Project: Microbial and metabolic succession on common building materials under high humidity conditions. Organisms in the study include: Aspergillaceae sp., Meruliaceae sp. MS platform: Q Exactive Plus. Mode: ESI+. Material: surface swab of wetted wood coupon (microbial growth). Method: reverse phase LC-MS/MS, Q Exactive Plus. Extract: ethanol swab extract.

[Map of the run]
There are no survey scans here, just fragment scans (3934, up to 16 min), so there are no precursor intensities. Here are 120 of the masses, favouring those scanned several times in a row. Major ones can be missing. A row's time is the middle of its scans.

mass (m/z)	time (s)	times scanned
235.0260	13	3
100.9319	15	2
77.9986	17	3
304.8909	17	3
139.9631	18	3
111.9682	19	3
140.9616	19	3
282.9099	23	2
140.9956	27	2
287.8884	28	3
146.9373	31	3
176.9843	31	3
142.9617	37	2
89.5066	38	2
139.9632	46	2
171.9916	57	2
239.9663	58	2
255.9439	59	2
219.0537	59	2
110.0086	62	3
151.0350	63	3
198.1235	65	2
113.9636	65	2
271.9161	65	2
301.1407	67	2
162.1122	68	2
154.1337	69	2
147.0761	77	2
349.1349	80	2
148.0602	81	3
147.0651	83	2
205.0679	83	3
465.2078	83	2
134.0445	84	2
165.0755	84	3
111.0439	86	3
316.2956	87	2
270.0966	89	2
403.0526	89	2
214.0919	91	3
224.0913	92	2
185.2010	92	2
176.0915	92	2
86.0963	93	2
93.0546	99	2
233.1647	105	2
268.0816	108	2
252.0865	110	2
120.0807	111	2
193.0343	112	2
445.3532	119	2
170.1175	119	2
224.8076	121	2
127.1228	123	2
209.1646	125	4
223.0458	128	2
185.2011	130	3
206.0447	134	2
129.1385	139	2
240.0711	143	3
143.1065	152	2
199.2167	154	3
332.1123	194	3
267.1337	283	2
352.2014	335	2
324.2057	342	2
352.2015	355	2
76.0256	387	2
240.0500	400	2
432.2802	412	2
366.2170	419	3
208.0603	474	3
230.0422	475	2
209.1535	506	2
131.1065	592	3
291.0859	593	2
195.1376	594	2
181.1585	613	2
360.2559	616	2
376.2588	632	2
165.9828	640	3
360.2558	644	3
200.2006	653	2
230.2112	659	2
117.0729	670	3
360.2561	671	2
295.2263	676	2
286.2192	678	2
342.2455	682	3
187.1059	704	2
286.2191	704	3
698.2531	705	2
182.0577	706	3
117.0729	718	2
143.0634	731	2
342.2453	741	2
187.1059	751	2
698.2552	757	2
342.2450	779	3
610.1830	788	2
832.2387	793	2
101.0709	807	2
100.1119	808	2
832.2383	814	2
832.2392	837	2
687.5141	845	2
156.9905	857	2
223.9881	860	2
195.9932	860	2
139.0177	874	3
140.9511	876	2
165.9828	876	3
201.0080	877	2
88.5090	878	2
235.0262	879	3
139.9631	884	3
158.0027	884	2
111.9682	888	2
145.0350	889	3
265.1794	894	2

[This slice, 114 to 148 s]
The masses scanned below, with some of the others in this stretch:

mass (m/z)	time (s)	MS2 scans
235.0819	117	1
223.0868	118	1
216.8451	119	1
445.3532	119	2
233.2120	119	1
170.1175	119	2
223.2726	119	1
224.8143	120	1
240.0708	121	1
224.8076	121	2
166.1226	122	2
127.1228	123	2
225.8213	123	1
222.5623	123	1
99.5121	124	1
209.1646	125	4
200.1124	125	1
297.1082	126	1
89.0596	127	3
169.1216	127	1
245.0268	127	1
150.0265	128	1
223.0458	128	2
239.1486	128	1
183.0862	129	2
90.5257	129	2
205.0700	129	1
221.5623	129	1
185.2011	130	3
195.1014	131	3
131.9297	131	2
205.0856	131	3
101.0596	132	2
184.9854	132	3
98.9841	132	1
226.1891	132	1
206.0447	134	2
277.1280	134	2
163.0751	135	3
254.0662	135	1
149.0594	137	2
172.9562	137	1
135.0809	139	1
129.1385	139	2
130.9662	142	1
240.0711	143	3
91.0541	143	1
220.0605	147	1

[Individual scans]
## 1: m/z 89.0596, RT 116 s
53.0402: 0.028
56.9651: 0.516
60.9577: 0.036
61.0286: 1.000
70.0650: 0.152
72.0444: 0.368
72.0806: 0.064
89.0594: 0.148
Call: Losses from the precursor: C2H4 to 61.0286. By mass alone: 61.0286 C2H5O2+.

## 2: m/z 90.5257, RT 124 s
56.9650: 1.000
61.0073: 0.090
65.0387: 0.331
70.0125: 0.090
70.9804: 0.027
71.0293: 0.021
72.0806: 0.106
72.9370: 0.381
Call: Unassigned.

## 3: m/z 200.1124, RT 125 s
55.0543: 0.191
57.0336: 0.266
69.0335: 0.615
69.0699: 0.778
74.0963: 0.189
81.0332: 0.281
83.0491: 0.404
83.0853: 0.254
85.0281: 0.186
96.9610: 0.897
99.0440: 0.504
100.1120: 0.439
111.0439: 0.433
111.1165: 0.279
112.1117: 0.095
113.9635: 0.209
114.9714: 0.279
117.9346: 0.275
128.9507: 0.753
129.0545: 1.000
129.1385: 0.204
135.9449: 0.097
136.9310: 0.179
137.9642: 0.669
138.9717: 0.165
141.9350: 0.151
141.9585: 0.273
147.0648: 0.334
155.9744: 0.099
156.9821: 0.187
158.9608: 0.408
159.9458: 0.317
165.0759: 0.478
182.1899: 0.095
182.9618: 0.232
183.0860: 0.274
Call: [M+NH4]+ of C6H14O6; a weak lead is Mannitol, OCC(O)C(O)C(O)C(O)CO or something close to it.

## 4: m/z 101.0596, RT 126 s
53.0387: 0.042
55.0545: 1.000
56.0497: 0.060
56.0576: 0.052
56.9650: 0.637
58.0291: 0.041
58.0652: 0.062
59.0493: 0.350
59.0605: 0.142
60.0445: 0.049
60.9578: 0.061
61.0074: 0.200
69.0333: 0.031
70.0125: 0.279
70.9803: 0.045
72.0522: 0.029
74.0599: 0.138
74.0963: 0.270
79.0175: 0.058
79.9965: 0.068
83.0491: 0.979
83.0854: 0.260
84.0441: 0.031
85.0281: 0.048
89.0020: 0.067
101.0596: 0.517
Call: Ion formula C5H9O2+; adduct and structure open. Possibly formed in the source.
Peak assignments: 53.0387 C4H5+ (CH4O2 lost) | 55.0545 C4H7+ (CH2O2 lost) | 59.0493 C3H7O+ (C2H2O lost) | 83.0491 C5H7O+ (H2O lost) | 85.0281 C4H5O2+ (CH4 lost) | 101.0596 C5H9O2+ (precursor)

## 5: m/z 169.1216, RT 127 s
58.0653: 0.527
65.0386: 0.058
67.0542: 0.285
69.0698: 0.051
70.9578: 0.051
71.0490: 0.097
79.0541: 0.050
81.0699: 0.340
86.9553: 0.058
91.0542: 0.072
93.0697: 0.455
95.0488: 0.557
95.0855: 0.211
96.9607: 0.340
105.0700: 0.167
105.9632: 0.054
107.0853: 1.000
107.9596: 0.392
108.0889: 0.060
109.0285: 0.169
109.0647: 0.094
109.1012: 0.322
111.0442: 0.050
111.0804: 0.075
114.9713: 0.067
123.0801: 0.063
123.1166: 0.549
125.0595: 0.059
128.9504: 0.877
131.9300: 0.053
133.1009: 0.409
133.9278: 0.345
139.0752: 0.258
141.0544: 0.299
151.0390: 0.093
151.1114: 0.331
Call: Likely formula C10H16O2 ([M+H]+, ion C10H17O2+).
Peak assignments: 65.0386 C5H5+ | 67.0542 C5H7+ | 69.0698 C5H9+ | 71.0490 C4H7O+ (C6H10O lost) | 79.0541 C6H7+ (C4H10O2 lost) | 81.0699 C6H9+ (C4H8O2 lost) | 91.0542 C7H7+ | 93.0697 C7H9+ (C3H8O2 lost) | 95.0488 C6H7O+ (C4H10O lost) | 95.0855 C7H11+ (C3H6O2 lost) | 105.0700 C8H9+ | 107.0853 C8H11+ (C2H6O2 lost) | 109.0647 C7H9O+ (C3H8O lost) | 109.1012 C8H13+ (C2H4O2 lost) | 111.0442 C6H7O2+ (C4H10 lost) | 111.0804 C7H11O+ (C3H6O lost) | 123.0801 C8H11O+ (C2H6O lost) | 123.1166 C9H15+ (CH2O2 lost) | 125.0595 C7H9O2+ (C3H8 lost) | 133.1009 C10H13+ (2 H2O lost) | 139.0752 C8H11O2+ (C2H6 lost) | 151.1114 C10H15O+ (H2O lost)

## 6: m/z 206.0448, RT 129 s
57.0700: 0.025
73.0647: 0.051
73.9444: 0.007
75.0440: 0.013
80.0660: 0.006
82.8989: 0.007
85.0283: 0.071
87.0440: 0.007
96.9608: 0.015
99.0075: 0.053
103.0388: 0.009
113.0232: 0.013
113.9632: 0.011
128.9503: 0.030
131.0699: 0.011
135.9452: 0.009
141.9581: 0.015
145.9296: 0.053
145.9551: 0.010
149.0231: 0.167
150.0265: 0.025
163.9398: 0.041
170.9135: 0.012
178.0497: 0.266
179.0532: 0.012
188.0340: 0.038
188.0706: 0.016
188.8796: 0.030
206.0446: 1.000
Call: Likely formula C10H7NO4 ([M+H]+, ion C10H8NO4+).
Peak assignments: 85.0283 C4H5O2+ | 99.0075 C4H3O3+ | 113.0232 C5H5O3+ (C5H3NO lost) | 149.0231 C8H5O3+ (C2H3NO lost) | 178.0497 C9H8NO3+ (CO lost) | 188.0340 C10H6NO3+ (H2O lost) | 206.0446 C10H8NO4+ (precursor)

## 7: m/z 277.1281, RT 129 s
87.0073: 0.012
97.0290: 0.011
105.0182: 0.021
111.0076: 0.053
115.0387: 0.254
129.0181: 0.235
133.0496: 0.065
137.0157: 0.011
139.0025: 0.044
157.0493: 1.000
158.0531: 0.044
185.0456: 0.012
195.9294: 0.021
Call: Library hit: Triethyl citrate; C12H20O7; [M+H]+; C(=O)(OCC)C(O)(CC(=O)OCC)CC(=O)OCC. Belongs to Organic acids and derivatives / Carboxylic acids and derivatives.
Peak assignments: 87.0073 C3H3O3+ | 105.0182 C3H5O4+ | 111.0076 C5H3O3+ | 115.0387 C5H7O3+ | 129.0181 C5H5O4+ | 133.0496 C5H9O4+ | 157.0493 C7H9O4+

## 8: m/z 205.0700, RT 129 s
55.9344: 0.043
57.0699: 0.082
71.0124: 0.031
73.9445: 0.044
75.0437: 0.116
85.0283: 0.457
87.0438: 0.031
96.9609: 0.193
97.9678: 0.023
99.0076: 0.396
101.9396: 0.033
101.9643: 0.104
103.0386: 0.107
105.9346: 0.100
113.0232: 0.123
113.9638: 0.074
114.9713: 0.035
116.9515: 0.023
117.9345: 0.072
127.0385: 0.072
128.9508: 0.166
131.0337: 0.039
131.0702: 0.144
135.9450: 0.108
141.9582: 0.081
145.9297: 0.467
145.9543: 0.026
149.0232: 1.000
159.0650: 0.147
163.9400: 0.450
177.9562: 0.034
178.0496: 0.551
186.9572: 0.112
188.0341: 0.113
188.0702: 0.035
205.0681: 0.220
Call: Losses from the precursor: CH2O2 to 159.0650, C2H2O3 to 131.0702. By mass alone: 159.0650 C7H11O4+, 131.0702 C6H11O3+, 127.0385 C6H7O3+, 113.0232 C5H5O3+, 103.0386 C4H7O3+, 99.0076 C4H3O3+, 85.0283 C4H5O2+, 75.0437 C3H7O2+, 57.0699 C4H9+.

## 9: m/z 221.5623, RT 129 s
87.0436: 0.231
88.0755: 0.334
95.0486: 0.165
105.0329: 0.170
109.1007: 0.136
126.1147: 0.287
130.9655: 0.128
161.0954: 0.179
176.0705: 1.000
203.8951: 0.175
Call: Likely inorganic or metal-containing ion. A better scan would help confirm this.

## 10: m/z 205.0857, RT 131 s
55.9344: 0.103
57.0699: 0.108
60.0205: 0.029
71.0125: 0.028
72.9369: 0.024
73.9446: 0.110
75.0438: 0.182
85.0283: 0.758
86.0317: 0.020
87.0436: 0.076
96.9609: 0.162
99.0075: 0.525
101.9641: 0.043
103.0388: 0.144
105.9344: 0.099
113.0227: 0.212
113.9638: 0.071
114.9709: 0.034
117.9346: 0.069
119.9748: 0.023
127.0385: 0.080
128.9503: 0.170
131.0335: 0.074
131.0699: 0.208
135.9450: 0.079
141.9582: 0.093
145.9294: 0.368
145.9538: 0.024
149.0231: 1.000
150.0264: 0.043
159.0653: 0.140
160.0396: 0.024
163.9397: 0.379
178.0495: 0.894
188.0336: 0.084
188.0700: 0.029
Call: Ion formula C12H13O3+; adduct and structure open.
Chance of each structure for C12H14O4 [M+H-H2O]+: Monobutyl phthalate, CCCCOC(=O)c1ccccc1C(=O)O, p=0.26 | other, p=0.74
Peak assignments: 57.0699 C4H9+ | 75.0438 C3H7O2+ | 85.0283 C4H5O2+ | 87.0436 C4H7O2+ | 99.0075 C4H3O3+ | 103.0388 C4H7O3+ | 113.0227 C5H5O3+ (C7H8 lost) | 127.0385 C6H7O3+ (C6H6 lost) | 149.0231 C8H5O3+ (C4H8 lost)

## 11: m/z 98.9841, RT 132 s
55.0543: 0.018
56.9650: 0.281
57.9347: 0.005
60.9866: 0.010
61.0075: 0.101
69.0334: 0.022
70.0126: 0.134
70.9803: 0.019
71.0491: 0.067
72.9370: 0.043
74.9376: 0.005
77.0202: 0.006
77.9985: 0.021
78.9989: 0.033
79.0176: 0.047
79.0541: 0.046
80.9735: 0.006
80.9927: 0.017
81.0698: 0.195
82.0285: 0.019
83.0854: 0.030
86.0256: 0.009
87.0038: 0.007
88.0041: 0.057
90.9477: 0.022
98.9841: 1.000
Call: Not annotated.

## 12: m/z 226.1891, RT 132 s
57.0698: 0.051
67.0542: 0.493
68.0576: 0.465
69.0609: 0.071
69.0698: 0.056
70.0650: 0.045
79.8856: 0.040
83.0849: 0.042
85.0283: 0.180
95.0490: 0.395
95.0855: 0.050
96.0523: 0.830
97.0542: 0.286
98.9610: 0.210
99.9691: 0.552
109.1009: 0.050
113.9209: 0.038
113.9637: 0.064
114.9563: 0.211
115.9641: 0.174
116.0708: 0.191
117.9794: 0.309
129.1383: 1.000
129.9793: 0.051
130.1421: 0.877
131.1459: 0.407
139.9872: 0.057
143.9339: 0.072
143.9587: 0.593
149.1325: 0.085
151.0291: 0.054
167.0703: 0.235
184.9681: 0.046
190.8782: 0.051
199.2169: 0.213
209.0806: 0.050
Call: By mass alone: 129.1383 C7H17N2+, 57.0698 C4H9+.

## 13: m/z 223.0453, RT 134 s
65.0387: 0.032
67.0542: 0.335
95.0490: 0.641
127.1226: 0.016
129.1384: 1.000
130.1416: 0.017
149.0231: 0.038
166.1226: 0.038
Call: Best ion formula, uncertain: C7H11O8+. A better scan would help confirm this.

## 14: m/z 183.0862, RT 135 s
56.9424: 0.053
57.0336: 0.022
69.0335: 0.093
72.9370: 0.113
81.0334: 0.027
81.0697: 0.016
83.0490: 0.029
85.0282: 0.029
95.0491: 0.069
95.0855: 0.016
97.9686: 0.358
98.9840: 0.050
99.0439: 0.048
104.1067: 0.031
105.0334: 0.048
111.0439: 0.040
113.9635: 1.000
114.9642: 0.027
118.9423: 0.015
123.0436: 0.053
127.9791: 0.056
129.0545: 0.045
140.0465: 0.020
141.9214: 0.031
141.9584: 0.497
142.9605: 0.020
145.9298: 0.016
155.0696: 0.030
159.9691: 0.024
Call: Elutes with scan 3, and together they fit one molecule, C6H14O6, as [M+NH4]+ there and [M+H]+ here. The ion is then C6H15O6+.

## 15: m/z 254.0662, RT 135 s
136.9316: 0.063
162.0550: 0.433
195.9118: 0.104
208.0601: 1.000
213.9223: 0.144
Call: Best ion formula, uncertain: C11H12NO6+.
Chance of each structure for C11H11NO6 [M+H]+: 2-[bis(carboxymethyl)amino]benzoic acid, O=C(O)CN(CC(=O)O)c1ccccc1C(=O)O, p=0.28 | other, p=0.72
Peak assignments: 162.0550 C9H8NO2+ (C2H4O4 lost) | 208.0601 C10H10NO4+ (CH2O2 lost)

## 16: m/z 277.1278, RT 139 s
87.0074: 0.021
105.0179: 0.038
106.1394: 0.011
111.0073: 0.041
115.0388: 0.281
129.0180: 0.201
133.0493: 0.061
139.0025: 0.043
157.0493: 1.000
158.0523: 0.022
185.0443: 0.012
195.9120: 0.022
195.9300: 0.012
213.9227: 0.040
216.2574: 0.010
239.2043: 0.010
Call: Triethyl citrate, C12H20O7, [M+H]+, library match (level 2). SMILES O=C(CC(O)(CC(=O)OCC)C(=O)OCC)OCC No standard was run, so an isomer is possible. (Organic acids and derivatives / Carboxylic acids and derivatives).
Peak assignments: 87.0074 C3H3O3+ | 105.0179 C3H5O4+ | 111.0073 C5H3O3+ | 115.0388 C5H7O3+ | 129.0180 C5H5O4+ | 133.0493 C5H9O4+ | 157.0493 C7H9O4+

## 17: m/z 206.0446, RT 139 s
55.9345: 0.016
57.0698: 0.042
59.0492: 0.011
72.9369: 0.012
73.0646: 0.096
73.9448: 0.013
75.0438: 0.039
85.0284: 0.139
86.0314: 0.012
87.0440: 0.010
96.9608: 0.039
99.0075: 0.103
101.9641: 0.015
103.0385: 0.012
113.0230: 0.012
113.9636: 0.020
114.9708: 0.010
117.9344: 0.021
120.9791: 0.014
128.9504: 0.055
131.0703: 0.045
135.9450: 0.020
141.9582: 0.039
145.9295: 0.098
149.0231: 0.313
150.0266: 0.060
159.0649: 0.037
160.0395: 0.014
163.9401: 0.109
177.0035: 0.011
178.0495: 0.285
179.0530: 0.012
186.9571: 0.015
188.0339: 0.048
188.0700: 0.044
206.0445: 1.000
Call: [M+H]+ of C10H7NO4; a weak lead is xanthurenic acid, O=C(O)c1cc(O)c2cccc(O)c2n1 or something close to it. Likely class: Quinolines and derivatives. A better scan would help confirm this.
Chance of each structure for C10H7NO4 [M+H]+: xanthurenic acid, O=C(O)c1cc(O)c2cccc(O)c2n1, p=0.35 | other, p=0.65
Peak assignments: 85.0284 C4H5O2+ | 99.0075 C4H3O3+ | 149.0231 C8H5O3+ (C2H3NO lost) | 160.0395 C9H6NO2+ (CH2O2 lost) | 178.0495 C9H8NO3+ (CO lost) | 188.0339 C10H6NO3+ (H2O lost) | 206.0445 C10H8NO4+ (precursor)

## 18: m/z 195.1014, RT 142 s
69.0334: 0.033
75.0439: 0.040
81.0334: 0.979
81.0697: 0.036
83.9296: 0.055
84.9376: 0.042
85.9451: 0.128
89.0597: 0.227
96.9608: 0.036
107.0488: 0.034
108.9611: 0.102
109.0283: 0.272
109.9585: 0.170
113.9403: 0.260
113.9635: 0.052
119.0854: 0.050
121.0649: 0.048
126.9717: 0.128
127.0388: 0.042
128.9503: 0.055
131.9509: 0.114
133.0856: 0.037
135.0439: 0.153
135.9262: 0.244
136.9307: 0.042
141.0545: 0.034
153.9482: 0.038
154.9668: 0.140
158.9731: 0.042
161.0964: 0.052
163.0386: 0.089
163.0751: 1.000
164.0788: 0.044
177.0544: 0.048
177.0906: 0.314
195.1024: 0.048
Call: Likely formula C11H14O3 ([M+H]+, ion C11H15O3+).
Peak assignments: 81.0334 C5H5O+ | 109.0283 C6H5O2+ (C5H10O lost) | 119.0854 C9H11+ (C2H4O3 lost) | 121.0649 C8H9O+ (C3H6O2 lost) | 127.0388 C6H7O3+ (C5H8 lost) | 135.0439 C8H7O2+ (C3H8O lost) | 163.0751 C10H11O2+ (CH4O lost) | 177.0906 C11H13O2+ (H2O lost) | 195.1024 C11H15O3+ (precursor)

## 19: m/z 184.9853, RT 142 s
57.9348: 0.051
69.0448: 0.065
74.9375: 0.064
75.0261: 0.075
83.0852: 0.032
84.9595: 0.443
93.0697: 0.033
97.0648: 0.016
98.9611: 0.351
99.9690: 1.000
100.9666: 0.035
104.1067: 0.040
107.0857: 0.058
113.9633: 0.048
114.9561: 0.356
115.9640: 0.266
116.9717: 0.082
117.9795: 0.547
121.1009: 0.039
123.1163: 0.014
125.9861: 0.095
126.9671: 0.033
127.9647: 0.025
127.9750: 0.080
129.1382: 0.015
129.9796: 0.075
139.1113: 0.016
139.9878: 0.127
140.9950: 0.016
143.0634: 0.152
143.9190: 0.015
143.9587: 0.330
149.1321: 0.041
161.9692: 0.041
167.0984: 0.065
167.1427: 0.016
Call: Likely inorganic or metal-containing ion.

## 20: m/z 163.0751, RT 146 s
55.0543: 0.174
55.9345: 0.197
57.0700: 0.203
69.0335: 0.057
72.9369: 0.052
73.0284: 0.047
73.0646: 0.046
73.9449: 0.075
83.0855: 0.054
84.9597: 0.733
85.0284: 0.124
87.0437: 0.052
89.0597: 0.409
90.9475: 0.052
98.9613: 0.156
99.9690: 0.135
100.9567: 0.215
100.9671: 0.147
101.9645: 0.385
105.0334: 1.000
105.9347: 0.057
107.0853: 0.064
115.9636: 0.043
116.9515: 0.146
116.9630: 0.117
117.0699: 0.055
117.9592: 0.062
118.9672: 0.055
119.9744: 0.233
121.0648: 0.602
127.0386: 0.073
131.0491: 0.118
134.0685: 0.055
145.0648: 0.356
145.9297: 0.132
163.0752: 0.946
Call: Likely formula C10H10O2 ([M+H]+, ion C10H11O2+).

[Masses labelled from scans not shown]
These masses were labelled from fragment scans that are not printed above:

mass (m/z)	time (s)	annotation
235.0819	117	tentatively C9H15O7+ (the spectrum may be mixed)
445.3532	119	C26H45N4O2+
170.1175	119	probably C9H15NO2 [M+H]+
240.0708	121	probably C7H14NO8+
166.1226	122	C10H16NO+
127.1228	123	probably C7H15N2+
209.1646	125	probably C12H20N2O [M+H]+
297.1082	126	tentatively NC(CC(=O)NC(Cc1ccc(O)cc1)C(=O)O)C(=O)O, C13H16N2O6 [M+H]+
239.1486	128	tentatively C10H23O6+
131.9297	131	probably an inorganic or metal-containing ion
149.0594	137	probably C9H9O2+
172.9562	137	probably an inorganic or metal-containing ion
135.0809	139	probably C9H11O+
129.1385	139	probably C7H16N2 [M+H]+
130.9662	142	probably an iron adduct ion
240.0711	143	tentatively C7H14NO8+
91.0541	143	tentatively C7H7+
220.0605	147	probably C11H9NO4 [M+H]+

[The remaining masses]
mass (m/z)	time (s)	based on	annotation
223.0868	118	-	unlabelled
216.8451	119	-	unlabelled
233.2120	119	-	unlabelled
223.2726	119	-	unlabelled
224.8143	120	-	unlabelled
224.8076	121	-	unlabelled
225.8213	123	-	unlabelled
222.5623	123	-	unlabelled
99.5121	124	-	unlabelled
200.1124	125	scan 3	tentatively Mannitol or an isomer, C6H14O6 [M+NH4]+
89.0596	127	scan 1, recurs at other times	unlabelled (perhaps background, or a peak's tail)
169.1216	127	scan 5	probably C10H16O2 [M+H]+
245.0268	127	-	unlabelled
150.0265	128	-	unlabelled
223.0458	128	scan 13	tentatively C7H11O8+
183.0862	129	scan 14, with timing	probably [M+H]+ of the molecule that gives 200.1124 (tentatively Mannitol or an isomer)
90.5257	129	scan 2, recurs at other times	unlabelled (perhaps background, or a peak's tail)
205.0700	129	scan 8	unlabelled
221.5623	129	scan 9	probably an inorganic or metal-containing ion
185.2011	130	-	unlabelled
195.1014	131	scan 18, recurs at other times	probably C11H14O3 [M+H]+ (perhaps background, or a peak's tail)
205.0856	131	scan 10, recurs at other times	C12H13O3+ (perhaps background, or a peak's tail)
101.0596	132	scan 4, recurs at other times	C5H9O2+ (perhaps background, or a peak's tail)
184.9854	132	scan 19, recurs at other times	probably an inorganic or metal-containing ion (perhaps background, or a peak's tail)
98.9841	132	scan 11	unlabelled
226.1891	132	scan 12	unlabelled
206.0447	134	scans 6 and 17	tentatively xanthurenic acid or an isomer, C10H7NO4 [M+H]+
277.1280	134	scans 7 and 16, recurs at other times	putatively Triethyl citrate, C12H20O7 [M+H]+, usually a lab contaminant (perhaps background, or a peak's tail)
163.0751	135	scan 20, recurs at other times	probably C10H10O2 [M+H]+ (perhaps background, or a peak's tail)
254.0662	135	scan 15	tentatively C11H12NO6+

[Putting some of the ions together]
- At 125 s, 2 masses probably come from one molecule, tentatively Mannitol or an isomer (C6H14O6): 200.1124 [M+NH4]+ and 183.0862 [M+H]+.